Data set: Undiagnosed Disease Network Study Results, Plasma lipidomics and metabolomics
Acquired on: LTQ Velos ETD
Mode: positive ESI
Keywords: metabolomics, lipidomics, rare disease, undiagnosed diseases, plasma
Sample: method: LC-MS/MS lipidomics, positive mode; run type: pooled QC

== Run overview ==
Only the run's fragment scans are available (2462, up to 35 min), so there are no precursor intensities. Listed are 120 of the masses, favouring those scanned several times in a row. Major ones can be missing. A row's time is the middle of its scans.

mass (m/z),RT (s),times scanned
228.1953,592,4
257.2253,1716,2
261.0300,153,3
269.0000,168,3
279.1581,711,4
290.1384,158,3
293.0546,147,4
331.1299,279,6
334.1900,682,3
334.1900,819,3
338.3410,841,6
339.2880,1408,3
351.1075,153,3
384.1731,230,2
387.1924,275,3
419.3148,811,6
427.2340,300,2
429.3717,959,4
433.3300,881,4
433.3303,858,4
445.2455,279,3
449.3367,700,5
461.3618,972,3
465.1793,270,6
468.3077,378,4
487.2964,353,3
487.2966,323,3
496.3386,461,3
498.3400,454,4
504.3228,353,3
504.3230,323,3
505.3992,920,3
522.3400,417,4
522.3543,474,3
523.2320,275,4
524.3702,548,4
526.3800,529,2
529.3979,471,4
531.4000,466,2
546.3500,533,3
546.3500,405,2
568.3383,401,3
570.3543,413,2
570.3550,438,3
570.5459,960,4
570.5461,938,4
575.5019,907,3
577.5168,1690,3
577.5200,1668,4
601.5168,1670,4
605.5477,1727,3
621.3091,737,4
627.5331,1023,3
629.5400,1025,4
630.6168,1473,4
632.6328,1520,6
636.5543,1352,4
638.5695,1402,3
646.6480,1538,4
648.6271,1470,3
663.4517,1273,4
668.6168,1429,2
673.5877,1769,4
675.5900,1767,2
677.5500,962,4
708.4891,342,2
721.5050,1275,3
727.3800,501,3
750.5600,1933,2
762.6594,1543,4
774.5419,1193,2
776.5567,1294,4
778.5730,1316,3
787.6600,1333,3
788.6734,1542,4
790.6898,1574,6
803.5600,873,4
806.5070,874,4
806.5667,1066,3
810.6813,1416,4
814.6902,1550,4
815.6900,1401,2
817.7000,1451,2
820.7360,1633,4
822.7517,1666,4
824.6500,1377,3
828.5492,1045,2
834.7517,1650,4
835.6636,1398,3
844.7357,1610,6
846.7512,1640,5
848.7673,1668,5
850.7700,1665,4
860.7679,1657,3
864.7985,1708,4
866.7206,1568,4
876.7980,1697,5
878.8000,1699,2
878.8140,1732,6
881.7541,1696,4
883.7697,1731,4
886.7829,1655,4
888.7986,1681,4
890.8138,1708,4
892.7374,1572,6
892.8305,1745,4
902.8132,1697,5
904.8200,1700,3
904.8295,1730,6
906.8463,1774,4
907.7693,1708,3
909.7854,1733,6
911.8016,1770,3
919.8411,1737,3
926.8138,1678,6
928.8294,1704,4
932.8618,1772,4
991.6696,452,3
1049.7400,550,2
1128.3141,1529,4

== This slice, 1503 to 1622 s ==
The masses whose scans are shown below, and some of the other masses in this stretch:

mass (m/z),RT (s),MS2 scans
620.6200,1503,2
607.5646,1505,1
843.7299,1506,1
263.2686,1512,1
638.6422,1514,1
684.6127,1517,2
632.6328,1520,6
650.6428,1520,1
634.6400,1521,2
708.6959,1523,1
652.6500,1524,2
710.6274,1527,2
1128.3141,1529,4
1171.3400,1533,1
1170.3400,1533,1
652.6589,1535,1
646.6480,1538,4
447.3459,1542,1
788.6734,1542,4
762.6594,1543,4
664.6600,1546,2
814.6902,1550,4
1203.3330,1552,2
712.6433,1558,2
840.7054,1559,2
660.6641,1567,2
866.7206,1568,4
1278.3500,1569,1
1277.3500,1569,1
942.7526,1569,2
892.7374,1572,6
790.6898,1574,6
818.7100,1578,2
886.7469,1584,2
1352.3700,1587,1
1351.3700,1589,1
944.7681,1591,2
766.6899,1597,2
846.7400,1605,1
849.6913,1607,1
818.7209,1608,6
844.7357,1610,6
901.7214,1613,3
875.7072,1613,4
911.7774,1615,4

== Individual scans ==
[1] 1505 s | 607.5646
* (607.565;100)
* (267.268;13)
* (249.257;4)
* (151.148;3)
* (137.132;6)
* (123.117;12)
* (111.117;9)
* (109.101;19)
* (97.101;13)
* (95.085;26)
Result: Composition C39H75O4+; not identified further.
Annotated peaks:
- 95.085 = C7H11+
- 97.101 = C7H13+
- 109.101 = C8H13+
- 111.117 = C8H15+
- 123.117 = C9H15+
- 137.132 = C10H17+
- 151.148 = C11H19+
- 249.257 = C18H33+
- 267.268 = C18H35O+
- 607.565 = C39H75O4+ (precursor)

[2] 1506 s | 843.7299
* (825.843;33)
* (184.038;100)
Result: Composition C49H100N2O6P+; not identified further. A better scan would help confirm this.

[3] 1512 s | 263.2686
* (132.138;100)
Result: Best ion formula, uncertain: C14H35N2O2+.
Annotated peaks:
- 132.138 = C7H18NO+

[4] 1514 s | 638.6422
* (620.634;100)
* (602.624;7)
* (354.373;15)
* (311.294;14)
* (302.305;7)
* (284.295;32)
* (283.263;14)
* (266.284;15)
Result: Likely the lipid Cer 41:0;O2 (C41H83NO3, [M+H]+).
Annotated peaks:
- 266.284 = C18H36N+
- 283.263 = C18H35O2+
- 284.295 = C18H38NO+
- 302.305 = C18H40NO2+
- 311.294 = C20H39O2+
- 354.373 = C23H48NO+
- 602.624 = C41H80NO+ loss of 2 H2O
- 620.634 = C41H82NO2+ loss of H2O

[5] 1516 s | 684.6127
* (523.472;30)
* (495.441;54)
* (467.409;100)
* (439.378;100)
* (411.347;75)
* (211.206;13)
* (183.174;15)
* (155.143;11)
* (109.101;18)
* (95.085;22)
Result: [M+NH4]+ of TG 38:0, C41H78O6 (rule-based lipid annotation).
Annotated peaks:
- 95.085 = C7H11+
- 109.101 = C8H13+
- 155.143 = C10H19O+
- 183.174 = C12H23O+
- 211.206 = C14H27O+
- 411.347 = C25H47O4+
- 439.378 = C27H51O4+
- 467.409 = C29H55O4+
- 495.441 = C31H59O4+
- 523.472 = C33H63O4+

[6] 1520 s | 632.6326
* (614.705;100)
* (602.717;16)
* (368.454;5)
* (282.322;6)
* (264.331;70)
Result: Best ion formula, uncertain: C42H82NO2+. A better scan would help confirm this. Much of the strong signal is not assigned to this ion.

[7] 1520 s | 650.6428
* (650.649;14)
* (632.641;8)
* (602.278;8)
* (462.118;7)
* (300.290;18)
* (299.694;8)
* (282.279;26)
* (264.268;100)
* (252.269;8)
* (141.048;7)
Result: Cer 18:1;O2/24:0, C42H83NO3, [M+H]+; ceramide by its class-specific fragments. Double-bond positions are not determined.
Annotated peaks:
- 252.269 = C17H34N+
- 264.268 = C18H34N+
- 282.279 = C18H36NO+
- 300.290 = C18H38NO2+
- 650.649 = C42H84NO3+ (precursor)

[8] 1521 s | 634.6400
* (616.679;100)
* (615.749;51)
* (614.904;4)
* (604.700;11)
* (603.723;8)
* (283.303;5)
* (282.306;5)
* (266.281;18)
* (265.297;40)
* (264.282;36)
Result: Best ion formula, uncertain: C42H82NO2+. What was isolated is the M+2 isotope of that ion.

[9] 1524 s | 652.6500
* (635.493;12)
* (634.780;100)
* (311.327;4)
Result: Best ion formula, uncertain: C42H84NO3+. What was isolated is the M+2 isotope of that ion.

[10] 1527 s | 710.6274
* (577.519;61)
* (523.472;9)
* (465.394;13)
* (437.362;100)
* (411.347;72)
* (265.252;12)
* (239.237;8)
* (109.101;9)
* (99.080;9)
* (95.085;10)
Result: [M+NH4]+ of TG 40:1, C43H80O6 (rule-based lipid annotation).
Annotated peaks:
- 95.085 = C7H11+
- 99.080 = C6H11O+
- 109.101 = C8H13+
- 239.237 = C16H31O+
- 265.252 = C18H33O+
- 411.347 = C25H47O4+
- 437.362 = C27H49O4+
- 465.394 = C29H53O4+
- 523.472 = C33H63O4+
- 577.519 = C37H69O4+

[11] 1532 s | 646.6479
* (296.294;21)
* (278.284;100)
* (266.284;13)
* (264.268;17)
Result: Composition C43H84NO2+; not identified further.
Annotated peaks:
- 264.268 = C18H34N+
- 266.284 = C18H36N+
- 278.284 = C19H36N+
- 296.294 = C19H38NO+

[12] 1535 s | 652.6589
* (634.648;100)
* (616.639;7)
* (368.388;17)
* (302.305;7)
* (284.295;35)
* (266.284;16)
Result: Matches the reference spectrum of Cer 42:0;O2: C42H85NO3, ion [M+H]+.
Annotated peaks:
- 266.284 = C18H36N+
- 284.295 = C18H38NO+
- 302.305 = C18H40NO2+
- 368.388 = C24H50NO+
- 616.639 = C42H82NO+ loss of 2 H2O
- 634.648 = C42H84NO2+ loss of H2O

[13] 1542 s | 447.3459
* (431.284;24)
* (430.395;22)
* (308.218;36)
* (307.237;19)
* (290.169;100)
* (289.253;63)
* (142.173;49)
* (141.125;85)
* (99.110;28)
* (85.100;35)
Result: Best ion formula, uncertain: C28H47O4+. Much of the strong signal is not assigned to this ion.

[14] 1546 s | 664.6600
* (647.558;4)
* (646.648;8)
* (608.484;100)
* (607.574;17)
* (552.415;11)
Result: Best ion formula, uncertain: C43H86NO3+. A better scan would help confirm this. Much of the strong signal is not assigned to this ion.

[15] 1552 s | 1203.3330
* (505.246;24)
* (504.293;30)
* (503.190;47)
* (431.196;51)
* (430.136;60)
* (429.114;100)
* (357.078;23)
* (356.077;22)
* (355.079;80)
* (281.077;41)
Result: Likely siloxane background ion. A better scan would help confirm this.

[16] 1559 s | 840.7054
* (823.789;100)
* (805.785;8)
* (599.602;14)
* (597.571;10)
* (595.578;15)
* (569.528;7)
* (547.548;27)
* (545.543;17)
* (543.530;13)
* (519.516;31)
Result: Best ion formula, uncertain: C53H94NO6+. A better scan would help confirm this.

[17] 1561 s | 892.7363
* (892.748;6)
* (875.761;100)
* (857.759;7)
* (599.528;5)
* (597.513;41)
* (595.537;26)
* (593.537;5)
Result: Best ion formula, uncertain: C57H98NO6+. Much of the strong signal is not assigned to this ion.

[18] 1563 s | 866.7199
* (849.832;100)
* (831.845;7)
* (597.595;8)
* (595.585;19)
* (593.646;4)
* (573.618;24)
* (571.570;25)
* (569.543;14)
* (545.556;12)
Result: Best ion formula, uncertain: C55H96NO6+. Much of the strong signal is not assigned to this ion.

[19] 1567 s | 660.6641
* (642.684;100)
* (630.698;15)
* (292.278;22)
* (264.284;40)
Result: Composition C44H86NO2+; not identified further. A better scan would help confirm this. Much of the strong signal is not assigned to this ion.

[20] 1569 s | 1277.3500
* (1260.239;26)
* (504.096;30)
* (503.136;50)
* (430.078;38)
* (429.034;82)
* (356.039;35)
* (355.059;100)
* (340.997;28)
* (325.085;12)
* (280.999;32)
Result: Likely siloxane background ion. A better scan would help confirm this.

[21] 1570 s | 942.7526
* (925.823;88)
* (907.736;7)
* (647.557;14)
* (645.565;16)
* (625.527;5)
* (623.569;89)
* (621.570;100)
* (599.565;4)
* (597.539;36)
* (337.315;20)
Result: Best ion formula, uncertain: C61H100NO6+.

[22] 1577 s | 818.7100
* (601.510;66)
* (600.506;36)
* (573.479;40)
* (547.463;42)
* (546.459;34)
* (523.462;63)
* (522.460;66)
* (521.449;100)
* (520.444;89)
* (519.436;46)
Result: Best ion formula, uncertain: C51H94NO6+. What was isolated is the M+2 isotope of that ion.

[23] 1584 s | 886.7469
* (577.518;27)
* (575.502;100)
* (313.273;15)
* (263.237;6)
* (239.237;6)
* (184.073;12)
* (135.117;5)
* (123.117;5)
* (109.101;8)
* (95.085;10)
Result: C55H100NO7+; most likely C55H96O7 as [M+NH4]+. No structure assigned.
Annotated peaks:
- 95.085 = C7H11+
- 109.101 = C8H13+
- 123.117 = C9H15+
- 135.117 = C10H15+
- 239.237 = C16H31O+
- 263.237 = C18H31O+
- 313.273 = C19H37O3+
- 575.502 = C37H67O4+
- 577.518 = C37H69O4+

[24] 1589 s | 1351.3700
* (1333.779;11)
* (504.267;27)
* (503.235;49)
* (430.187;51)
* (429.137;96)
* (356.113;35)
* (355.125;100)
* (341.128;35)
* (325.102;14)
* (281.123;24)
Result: Likely siloxane background ion. A better scan would help confirm this.

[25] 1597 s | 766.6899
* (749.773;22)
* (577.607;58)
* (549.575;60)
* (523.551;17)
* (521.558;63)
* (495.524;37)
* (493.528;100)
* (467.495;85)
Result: Composition C47H92NO6+; not identified further. A better scan would help confirm this.

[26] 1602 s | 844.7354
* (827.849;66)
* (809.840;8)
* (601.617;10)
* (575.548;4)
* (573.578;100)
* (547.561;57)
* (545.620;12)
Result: Best ion formula, uncertain: C53H98NO6+.

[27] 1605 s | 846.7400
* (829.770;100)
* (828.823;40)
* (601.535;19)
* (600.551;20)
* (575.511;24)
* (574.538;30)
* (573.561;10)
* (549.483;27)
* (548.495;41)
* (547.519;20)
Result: Best ion formula, uncertain: C53H98NO6+. What was isolated is the M+2 isotope of that ion.

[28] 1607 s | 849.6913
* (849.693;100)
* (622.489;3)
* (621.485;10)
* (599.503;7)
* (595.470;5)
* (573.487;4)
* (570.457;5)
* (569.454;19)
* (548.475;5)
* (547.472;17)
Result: Best ion formula, uncertain: C53H94NaO6+.
Annotated peaks:
- 547.472 = C35H63O4+
- 573.487 = C37H65O4+
- 599.503 = C39H67O4+
- 621.485 = C39H66NaO4+
- 849.693 = C53H94NaO6+ (precursor)

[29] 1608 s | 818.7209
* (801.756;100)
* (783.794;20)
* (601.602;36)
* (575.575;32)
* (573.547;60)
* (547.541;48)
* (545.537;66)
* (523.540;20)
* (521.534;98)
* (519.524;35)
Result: Best ion formula, uncertain: C51H96NO6+. A better scan would help confirm this.

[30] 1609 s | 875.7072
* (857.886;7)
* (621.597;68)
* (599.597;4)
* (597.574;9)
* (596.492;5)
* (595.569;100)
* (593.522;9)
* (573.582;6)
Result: Composition C55H96NaO6+; not identified further. A better scan would help confirm this.

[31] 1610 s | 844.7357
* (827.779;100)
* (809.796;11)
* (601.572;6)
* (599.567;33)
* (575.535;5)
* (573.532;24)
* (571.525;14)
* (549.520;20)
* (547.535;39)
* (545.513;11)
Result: Best ion formula, uncertain: C53H98NO6+. A better scan would help confirm this.

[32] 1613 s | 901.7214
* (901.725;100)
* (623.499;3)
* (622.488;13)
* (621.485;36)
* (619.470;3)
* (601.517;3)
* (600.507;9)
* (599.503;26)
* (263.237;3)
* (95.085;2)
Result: Best ion formula, uncertain: C57H98NaO6+.
Annotated peaks:
- 95.085 = C7H11+
- 263.237 = C18H31O+
- 599.503 = C39H67O4+
- 623.499 = C39H68NaO4+
- 901.725 = C57H98NaO6+ (precursor)

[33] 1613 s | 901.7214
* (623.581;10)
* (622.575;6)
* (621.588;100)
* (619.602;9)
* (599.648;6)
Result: Composition C57H98NaO6+; not identified further. A better scan would help confirm this.

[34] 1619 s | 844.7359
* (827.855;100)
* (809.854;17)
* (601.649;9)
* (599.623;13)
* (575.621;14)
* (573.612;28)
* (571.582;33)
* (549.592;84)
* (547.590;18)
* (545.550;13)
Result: Best ion formula, uncertain: C53H98NO6+.

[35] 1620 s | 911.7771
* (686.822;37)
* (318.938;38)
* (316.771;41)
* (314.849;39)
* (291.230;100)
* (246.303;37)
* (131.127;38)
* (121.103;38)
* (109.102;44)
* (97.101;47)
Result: Best ion formula, uncertain: C57H103N2O6+. This ion alone may not settle the call.

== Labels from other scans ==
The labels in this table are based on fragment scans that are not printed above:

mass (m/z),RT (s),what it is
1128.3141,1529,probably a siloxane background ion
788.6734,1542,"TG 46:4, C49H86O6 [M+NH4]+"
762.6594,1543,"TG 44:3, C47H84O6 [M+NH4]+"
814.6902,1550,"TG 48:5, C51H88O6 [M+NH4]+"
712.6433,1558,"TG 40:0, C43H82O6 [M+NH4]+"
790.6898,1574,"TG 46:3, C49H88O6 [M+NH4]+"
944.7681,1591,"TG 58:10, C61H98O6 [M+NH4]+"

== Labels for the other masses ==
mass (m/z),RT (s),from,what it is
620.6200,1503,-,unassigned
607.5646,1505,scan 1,C39H75O4+
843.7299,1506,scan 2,probably C49H100N2O6P+
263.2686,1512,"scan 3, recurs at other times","tentatively C14H35N2O2+ (perhaps background, or a peak's tail)"
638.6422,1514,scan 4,"likely Cer 41:0;O2, C41H83NO3 [M+H]+"
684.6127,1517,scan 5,"TG 38:0, C41H78O6 [M+NH4]+"
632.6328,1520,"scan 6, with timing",probably [M+H-H2O]+ of the molecule that gives 650.6428 (Cer 18:1;O2/24:0)
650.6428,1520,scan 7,"Cer 18:1;O2/24:0, C42H83NO3 [M+H]+"
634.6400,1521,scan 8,perhaps an isotope peak of C42H82NO2+
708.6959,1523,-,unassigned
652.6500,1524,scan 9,perhaps an isotope peak of C42H84NO3+
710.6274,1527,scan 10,"TG 40:1, C43H80O6 [M+NH4]+"
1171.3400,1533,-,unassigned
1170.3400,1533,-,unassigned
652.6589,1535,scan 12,"putatively Cer 42:0;O2, C42H85NO3 [M+H]+"
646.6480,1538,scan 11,C43H84NO2+
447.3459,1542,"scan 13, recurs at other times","tentatively C28H47O4+ (the spectrum may be mixed) (perhaps background, or a peak's tail)"
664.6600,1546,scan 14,tentatively C43H86NO3+ (the spectrum may be mixed)
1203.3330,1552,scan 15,probably a siloxane background ion
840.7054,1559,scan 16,tentatively C53H94NO6+
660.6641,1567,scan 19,probably C44H86NO2+ (the spectrum may be mixed)
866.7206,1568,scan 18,tentatively C55H96NO6+ (the spectrum may be mixed)
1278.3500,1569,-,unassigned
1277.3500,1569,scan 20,probably a siloxane background ion
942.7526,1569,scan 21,tentatively C61H100NO6+
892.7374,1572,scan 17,tentatively C57H98NO6+ (the spectrum may be mixed)
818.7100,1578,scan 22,perhaps an isotope peak of C51H94NO6+
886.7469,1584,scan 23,probably C55H96O7 [M+NH4]+
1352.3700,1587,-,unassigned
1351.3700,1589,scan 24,probably a siloxane background ion
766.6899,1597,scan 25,probably C47H92NO6+
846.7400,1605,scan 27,perhaps an isotope peak of C53H98NO6+
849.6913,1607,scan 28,tentatively C53H94NaO6+
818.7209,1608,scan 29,tentatively C51H96NO6+
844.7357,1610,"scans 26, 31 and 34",tentatively C53H98NO6+
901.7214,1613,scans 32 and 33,tentatively C57H98NaO6+
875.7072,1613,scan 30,probably C55H96NaO6+
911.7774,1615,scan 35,tentatively C57H103N2O6+

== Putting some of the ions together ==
- At 1520 s, 2 masses probably come from one molecule, Cer 18:1;O2/24:0 (C42H83NO3): 650.6428 [M+H]+ and 632.6328 [M+H-H2O]+.